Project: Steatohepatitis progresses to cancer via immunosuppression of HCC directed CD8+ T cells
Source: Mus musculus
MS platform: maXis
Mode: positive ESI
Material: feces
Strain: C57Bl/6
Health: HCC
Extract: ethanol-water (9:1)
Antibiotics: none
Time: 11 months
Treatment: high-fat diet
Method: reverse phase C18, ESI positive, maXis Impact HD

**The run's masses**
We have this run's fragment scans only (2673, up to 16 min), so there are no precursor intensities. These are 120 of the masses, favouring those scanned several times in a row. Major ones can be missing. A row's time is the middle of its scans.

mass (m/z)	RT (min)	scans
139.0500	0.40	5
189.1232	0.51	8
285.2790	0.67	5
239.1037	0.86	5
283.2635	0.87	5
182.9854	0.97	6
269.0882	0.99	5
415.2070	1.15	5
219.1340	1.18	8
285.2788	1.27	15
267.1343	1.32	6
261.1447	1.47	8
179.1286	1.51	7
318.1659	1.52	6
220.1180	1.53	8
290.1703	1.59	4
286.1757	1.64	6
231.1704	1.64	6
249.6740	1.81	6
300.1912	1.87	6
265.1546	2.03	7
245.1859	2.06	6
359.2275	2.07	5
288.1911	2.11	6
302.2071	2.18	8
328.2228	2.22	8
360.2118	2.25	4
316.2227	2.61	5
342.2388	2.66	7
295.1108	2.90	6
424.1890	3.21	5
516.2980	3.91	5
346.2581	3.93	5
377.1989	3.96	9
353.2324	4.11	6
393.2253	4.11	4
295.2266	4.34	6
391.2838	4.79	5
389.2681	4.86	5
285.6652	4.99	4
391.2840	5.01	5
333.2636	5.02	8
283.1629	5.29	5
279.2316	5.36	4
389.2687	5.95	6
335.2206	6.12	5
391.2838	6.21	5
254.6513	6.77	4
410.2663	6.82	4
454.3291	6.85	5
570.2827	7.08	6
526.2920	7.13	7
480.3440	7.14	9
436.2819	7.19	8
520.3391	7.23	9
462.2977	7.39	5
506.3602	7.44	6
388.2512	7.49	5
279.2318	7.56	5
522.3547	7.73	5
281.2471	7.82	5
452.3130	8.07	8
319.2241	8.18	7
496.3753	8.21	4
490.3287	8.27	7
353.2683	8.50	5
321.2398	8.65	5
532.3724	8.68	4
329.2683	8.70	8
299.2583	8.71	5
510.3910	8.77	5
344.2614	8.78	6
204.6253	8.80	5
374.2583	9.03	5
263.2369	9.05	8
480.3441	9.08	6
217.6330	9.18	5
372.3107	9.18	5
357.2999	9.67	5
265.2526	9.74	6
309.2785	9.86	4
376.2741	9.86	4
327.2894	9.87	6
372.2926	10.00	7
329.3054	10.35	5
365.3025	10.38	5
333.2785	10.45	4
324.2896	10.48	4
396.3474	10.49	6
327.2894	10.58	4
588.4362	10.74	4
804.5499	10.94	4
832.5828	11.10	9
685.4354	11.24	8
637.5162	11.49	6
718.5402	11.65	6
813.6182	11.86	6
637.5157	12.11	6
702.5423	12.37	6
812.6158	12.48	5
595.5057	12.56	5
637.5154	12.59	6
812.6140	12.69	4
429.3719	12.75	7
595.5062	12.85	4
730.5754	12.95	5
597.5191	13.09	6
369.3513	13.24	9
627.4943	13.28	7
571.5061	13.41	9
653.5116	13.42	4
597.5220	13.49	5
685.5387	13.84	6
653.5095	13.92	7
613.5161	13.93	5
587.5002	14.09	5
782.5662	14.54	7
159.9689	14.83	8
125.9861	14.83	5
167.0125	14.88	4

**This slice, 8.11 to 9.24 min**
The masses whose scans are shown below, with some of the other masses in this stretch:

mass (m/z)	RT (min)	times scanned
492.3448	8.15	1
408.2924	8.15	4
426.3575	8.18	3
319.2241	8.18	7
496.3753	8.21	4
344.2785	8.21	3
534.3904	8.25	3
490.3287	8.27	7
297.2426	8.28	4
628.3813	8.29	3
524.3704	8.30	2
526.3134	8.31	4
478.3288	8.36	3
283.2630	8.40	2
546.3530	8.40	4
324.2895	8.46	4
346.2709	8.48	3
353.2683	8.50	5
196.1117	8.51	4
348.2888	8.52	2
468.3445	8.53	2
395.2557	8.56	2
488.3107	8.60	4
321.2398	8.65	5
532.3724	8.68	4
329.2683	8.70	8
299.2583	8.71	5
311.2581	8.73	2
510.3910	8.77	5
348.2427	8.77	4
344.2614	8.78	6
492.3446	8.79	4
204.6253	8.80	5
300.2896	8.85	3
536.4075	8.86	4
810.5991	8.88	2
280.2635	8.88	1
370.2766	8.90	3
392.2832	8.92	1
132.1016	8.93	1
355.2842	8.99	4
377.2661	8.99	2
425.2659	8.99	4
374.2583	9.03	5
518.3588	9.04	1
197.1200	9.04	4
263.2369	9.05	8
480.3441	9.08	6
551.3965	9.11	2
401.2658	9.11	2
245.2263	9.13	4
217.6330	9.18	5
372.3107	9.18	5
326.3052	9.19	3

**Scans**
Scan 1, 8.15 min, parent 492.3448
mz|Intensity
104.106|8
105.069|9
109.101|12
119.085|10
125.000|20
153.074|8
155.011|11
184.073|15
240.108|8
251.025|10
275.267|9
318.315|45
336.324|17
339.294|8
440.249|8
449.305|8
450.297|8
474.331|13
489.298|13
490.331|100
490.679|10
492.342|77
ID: By mass alone: 119.085 C9H11+, 109.101 C8H13+.

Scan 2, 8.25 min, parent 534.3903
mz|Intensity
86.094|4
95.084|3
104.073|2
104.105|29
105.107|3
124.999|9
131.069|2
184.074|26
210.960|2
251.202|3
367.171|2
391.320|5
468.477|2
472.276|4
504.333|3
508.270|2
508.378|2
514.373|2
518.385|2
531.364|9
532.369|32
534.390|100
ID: The ion is C28H57NO6P+. This scan alone may not settle the call.

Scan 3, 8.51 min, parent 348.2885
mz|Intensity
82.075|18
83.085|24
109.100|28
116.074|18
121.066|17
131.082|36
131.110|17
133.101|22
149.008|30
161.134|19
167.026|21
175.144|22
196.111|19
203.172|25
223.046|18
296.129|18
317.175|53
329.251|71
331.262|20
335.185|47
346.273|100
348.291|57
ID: Losses from the precursor: NH3 to 331.262. Tentative composition C22H38NO2+.

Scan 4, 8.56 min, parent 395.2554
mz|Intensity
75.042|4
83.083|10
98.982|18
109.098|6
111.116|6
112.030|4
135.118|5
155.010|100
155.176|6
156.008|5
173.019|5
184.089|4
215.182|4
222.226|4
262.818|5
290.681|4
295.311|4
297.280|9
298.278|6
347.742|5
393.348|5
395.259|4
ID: Tentatively the lipid LPA O-16:1 (C19H39O6P, [M+H]+). Estimated probability 0.58.

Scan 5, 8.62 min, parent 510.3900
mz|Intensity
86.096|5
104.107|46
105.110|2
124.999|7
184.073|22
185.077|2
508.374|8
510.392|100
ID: Tentative: LPC O-18:0 (C26H56NO6P, [M+H]+). Compound class: ether lysophosphatidylcholine.

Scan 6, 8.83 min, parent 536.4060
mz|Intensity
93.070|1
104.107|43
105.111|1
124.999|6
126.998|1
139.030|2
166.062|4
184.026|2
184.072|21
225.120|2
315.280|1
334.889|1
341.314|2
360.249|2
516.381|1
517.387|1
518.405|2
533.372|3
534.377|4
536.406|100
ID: Tentatively the lipid LPC O-20:1 (C28H58NO6P, [M+H]+). Estimated probability 0.52.

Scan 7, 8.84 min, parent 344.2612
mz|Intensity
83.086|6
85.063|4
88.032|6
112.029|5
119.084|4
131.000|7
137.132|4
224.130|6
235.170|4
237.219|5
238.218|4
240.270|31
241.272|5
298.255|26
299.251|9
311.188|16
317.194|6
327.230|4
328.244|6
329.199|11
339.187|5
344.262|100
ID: Losses from the precursor: CH2O2 to 298.255. Tentative composition C19H38NO2S+. This scan alone may not settle the call.

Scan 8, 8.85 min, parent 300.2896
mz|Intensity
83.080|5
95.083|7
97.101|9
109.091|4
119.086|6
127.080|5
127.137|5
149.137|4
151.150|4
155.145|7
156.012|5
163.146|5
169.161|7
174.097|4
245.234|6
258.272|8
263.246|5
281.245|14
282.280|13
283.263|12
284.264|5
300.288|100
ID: Losses from the precursor: NH3 to 283.263, H2O to 282.280. The ion is C18H38NO2+.

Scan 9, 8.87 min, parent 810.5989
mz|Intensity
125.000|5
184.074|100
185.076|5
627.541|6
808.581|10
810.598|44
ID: C46H85NO8P+; most likely C46H84NO8P as [M+H]+. No structure assigned. Estimated probability 0.92. Likely class: Glycerophospholipids.

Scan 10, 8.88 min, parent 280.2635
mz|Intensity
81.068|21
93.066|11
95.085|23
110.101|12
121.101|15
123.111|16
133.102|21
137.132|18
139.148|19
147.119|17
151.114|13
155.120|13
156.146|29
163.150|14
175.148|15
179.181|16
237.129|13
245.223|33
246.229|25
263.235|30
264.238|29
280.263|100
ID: Tentative composition C18H34NO+.

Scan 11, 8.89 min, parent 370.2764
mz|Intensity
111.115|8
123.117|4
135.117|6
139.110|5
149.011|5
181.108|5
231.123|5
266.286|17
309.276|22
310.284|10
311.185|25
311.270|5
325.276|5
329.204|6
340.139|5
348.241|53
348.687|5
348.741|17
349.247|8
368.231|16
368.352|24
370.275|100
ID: By mass alone: 135.117 C10H15+, 123.117 C9H15+.

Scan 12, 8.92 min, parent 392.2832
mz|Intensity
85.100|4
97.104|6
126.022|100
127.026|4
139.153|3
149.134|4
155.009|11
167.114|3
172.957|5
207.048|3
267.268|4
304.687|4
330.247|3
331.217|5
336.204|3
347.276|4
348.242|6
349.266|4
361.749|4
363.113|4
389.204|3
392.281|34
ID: [M+H]+ of C20H41NO4S; a weak lead is Tau-C18:0, CCCCCCCCCCCCCCCCCC(=O)NCCS(=O)(=O)O or something close to it. Estimated probability 0.60. Likely class: Fatty Acyls.

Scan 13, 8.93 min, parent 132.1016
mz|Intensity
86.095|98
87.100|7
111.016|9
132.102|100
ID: Losses from the precursor: CH2O2 to 86.095. The ion is C6H14NO2+.

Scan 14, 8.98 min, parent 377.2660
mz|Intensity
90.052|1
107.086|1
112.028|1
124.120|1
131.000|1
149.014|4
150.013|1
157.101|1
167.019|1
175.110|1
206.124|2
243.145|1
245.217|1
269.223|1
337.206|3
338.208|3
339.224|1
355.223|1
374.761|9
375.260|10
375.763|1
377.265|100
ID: Tentative composition C21H38NaO4+. This scan alone may not settle the call.

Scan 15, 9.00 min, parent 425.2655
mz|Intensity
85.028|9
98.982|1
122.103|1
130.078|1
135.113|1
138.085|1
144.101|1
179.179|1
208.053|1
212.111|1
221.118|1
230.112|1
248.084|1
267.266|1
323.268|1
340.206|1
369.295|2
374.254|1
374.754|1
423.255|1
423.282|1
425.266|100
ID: Tentatively the lipid LPA 17:0 (C20H41O7P, [M+H]+). This scan alone may not settle the call. Estimated probability 0.54.

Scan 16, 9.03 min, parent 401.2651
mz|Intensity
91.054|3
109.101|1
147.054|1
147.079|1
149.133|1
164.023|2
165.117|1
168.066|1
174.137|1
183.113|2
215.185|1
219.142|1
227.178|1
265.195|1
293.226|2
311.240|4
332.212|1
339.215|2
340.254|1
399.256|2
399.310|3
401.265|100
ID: Tentative composition C23H38NaO4+. This scan alone may not settle the call.

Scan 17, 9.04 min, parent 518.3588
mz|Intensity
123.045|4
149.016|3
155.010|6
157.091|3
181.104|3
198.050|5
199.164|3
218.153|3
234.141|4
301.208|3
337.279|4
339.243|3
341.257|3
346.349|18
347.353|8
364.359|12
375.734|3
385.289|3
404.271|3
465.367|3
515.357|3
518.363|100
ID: Not annotated.

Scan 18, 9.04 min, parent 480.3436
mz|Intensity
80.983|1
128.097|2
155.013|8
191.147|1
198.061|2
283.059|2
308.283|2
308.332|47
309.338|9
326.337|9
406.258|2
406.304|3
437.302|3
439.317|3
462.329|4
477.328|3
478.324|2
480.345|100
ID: Tentative composition C24H51NO6P+. This scan alone may not settle the call. Estimated probability 0.81.

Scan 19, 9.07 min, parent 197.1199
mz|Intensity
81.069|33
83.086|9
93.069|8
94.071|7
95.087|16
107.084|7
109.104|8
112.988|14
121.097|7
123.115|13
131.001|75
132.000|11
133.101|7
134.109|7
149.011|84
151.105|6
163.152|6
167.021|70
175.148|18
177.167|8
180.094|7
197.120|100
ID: By mass alone: 121.097 C4H13N2O2+.

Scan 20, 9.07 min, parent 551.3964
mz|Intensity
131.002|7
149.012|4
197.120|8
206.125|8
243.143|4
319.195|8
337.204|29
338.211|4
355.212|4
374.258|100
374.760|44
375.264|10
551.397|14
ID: Tentative composition C31H56N2O4P+. This ion alone may not settle the call. Estimated probability 0.61.

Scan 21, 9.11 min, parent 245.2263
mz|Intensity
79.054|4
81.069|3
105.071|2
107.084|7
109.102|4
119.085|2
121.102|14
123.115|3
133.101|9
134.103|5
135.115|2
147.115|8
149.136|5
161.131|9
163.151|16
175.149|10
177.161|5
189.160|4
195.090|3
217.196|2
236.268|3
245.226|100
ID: Losses from the precursor: C2H4 to 217.196. Tentative composition C18H29+. This scan alone may not settle the call.

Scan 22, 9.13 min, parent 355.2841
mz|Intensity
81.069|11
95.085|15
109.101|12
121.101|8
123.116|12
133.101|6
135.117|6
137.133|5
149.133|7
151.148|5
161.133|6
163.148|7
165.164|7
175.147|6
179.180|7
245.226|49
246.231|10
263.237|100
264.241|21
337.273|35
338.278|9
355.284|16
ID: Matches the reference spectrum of MG 18:2: C21H38O4, ion [M+H]+. Class: monoacylglycerol.

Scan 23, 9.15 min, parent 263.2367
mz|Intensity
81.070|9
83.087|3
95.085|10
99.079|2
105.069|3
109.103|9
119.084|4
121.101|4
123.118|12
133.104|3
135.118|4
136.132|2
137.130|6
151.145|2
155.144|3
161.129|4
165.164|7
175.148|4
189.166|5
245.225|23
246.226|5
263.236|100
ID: Losses from the precursor: H2O to 245.225. The ion is C18H31O+. This scan alone may not settle the call. Estimated probability 0.95.

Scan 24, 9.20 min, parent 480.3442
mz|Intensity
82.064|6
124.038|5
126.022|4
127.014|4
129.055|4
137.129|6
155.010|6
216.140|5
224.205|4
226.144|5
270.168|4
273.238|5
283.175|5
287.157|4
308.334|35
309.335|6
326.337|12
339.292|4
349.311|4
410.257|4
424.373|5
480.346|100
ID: The ion is C24H51NO6P+.

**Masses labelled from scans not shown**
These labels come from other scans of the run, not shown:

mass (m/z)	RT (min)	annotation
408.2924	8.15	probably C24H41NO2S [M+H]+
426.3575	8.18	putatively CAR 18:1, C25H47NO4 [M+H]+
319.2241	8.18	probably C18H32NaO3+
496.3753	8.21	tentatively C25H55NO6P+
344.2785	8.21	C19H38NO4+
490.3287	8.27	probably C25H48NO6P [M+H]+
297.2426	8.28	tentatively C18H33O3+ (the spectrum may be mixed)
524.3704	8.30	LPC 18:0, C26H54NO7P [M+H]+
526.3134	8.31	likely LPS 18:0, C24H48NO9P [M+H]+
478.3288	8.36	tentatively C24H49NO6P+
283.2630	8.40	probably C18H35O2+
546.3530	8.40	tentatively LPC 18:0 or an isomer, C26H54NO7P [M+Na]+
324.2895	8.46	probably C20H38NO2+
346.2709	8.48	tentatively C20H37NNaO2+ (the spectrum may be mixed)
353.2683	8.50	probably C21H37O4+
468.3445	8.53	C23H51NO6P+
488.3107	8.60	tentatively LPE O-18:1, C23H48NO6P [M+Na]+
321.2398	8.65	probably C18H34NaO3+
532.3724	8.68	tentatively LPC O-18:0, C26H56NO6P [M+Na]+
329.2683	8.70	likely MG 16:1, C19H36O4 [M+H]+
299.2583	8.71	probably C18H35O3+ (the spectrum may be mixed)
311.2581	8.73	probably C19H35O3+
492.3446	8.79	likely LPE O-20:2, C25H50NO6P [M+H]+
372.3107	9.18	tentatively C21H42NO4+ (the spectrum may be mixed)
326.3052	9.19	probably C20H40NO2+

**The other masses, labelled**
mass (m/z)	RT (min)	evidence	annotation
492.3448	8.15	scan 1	unknown
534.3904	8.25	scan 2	probably C28H57NO6P+
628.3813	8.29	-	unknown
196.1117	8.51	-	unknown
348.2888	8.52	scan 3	tentatively C22H38NO2+
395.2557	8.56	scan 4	tentatively LPA O-16:1, C19H39O6P [M+H]+
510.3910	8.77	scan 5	tentatively LPC O-18:0 or an isomer, C26H56NO6P [M+H]+
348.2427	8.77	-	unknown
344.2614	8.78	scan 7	tentatively C19H38NO2S+
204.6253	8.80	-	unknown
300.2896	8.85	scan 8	probably C18H38NO2+
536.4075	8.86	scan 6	tentatively LPC O-20:1, C28H58NO6P [M+H]+
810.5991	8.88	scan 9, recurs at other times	probably C46H84NO8P [M+H]+ (perhaps background, or a peak's tail)
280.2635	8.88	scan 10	tentatively C18H34NO+
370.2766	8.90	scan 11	unknown
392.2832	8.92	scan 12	tentatively Tau-C18:0 or an isomer, C20H41NO4S [M+H]+
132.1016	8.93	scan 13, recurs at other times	probably C6H14NO2+ (perhaps background, or a peak's tail)
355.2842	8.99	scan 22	putatively MG 18:2, C21H38O4 [M+H]+
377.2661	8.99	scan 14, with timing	probably [M+Na]+ of the molecule that gives 355.2842 (putatively MG 18:2)
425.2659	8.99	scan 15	tentatively LPA 17:0, C20H41O7P [M+H]+
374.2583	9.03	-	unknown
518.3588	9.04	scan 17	unknown
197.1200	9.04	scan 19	unknown
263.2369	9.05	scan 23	probably C18H31O+
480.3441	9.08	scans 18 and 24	tentatively C24H51NO6P+
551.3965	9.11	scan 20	tentatively C31H56N2O4P+
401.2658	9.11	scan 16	tentatively C23H38NaO4+
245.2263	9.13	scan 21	tentatively C18H29+
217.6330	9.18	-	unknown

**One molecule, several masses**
- At 8.99 min, 2 masses probably come from one molecule, putatively MG 18:2 (C21H38O4): 355.2842 [M+H]+ and 377.2661 [M+Na]+.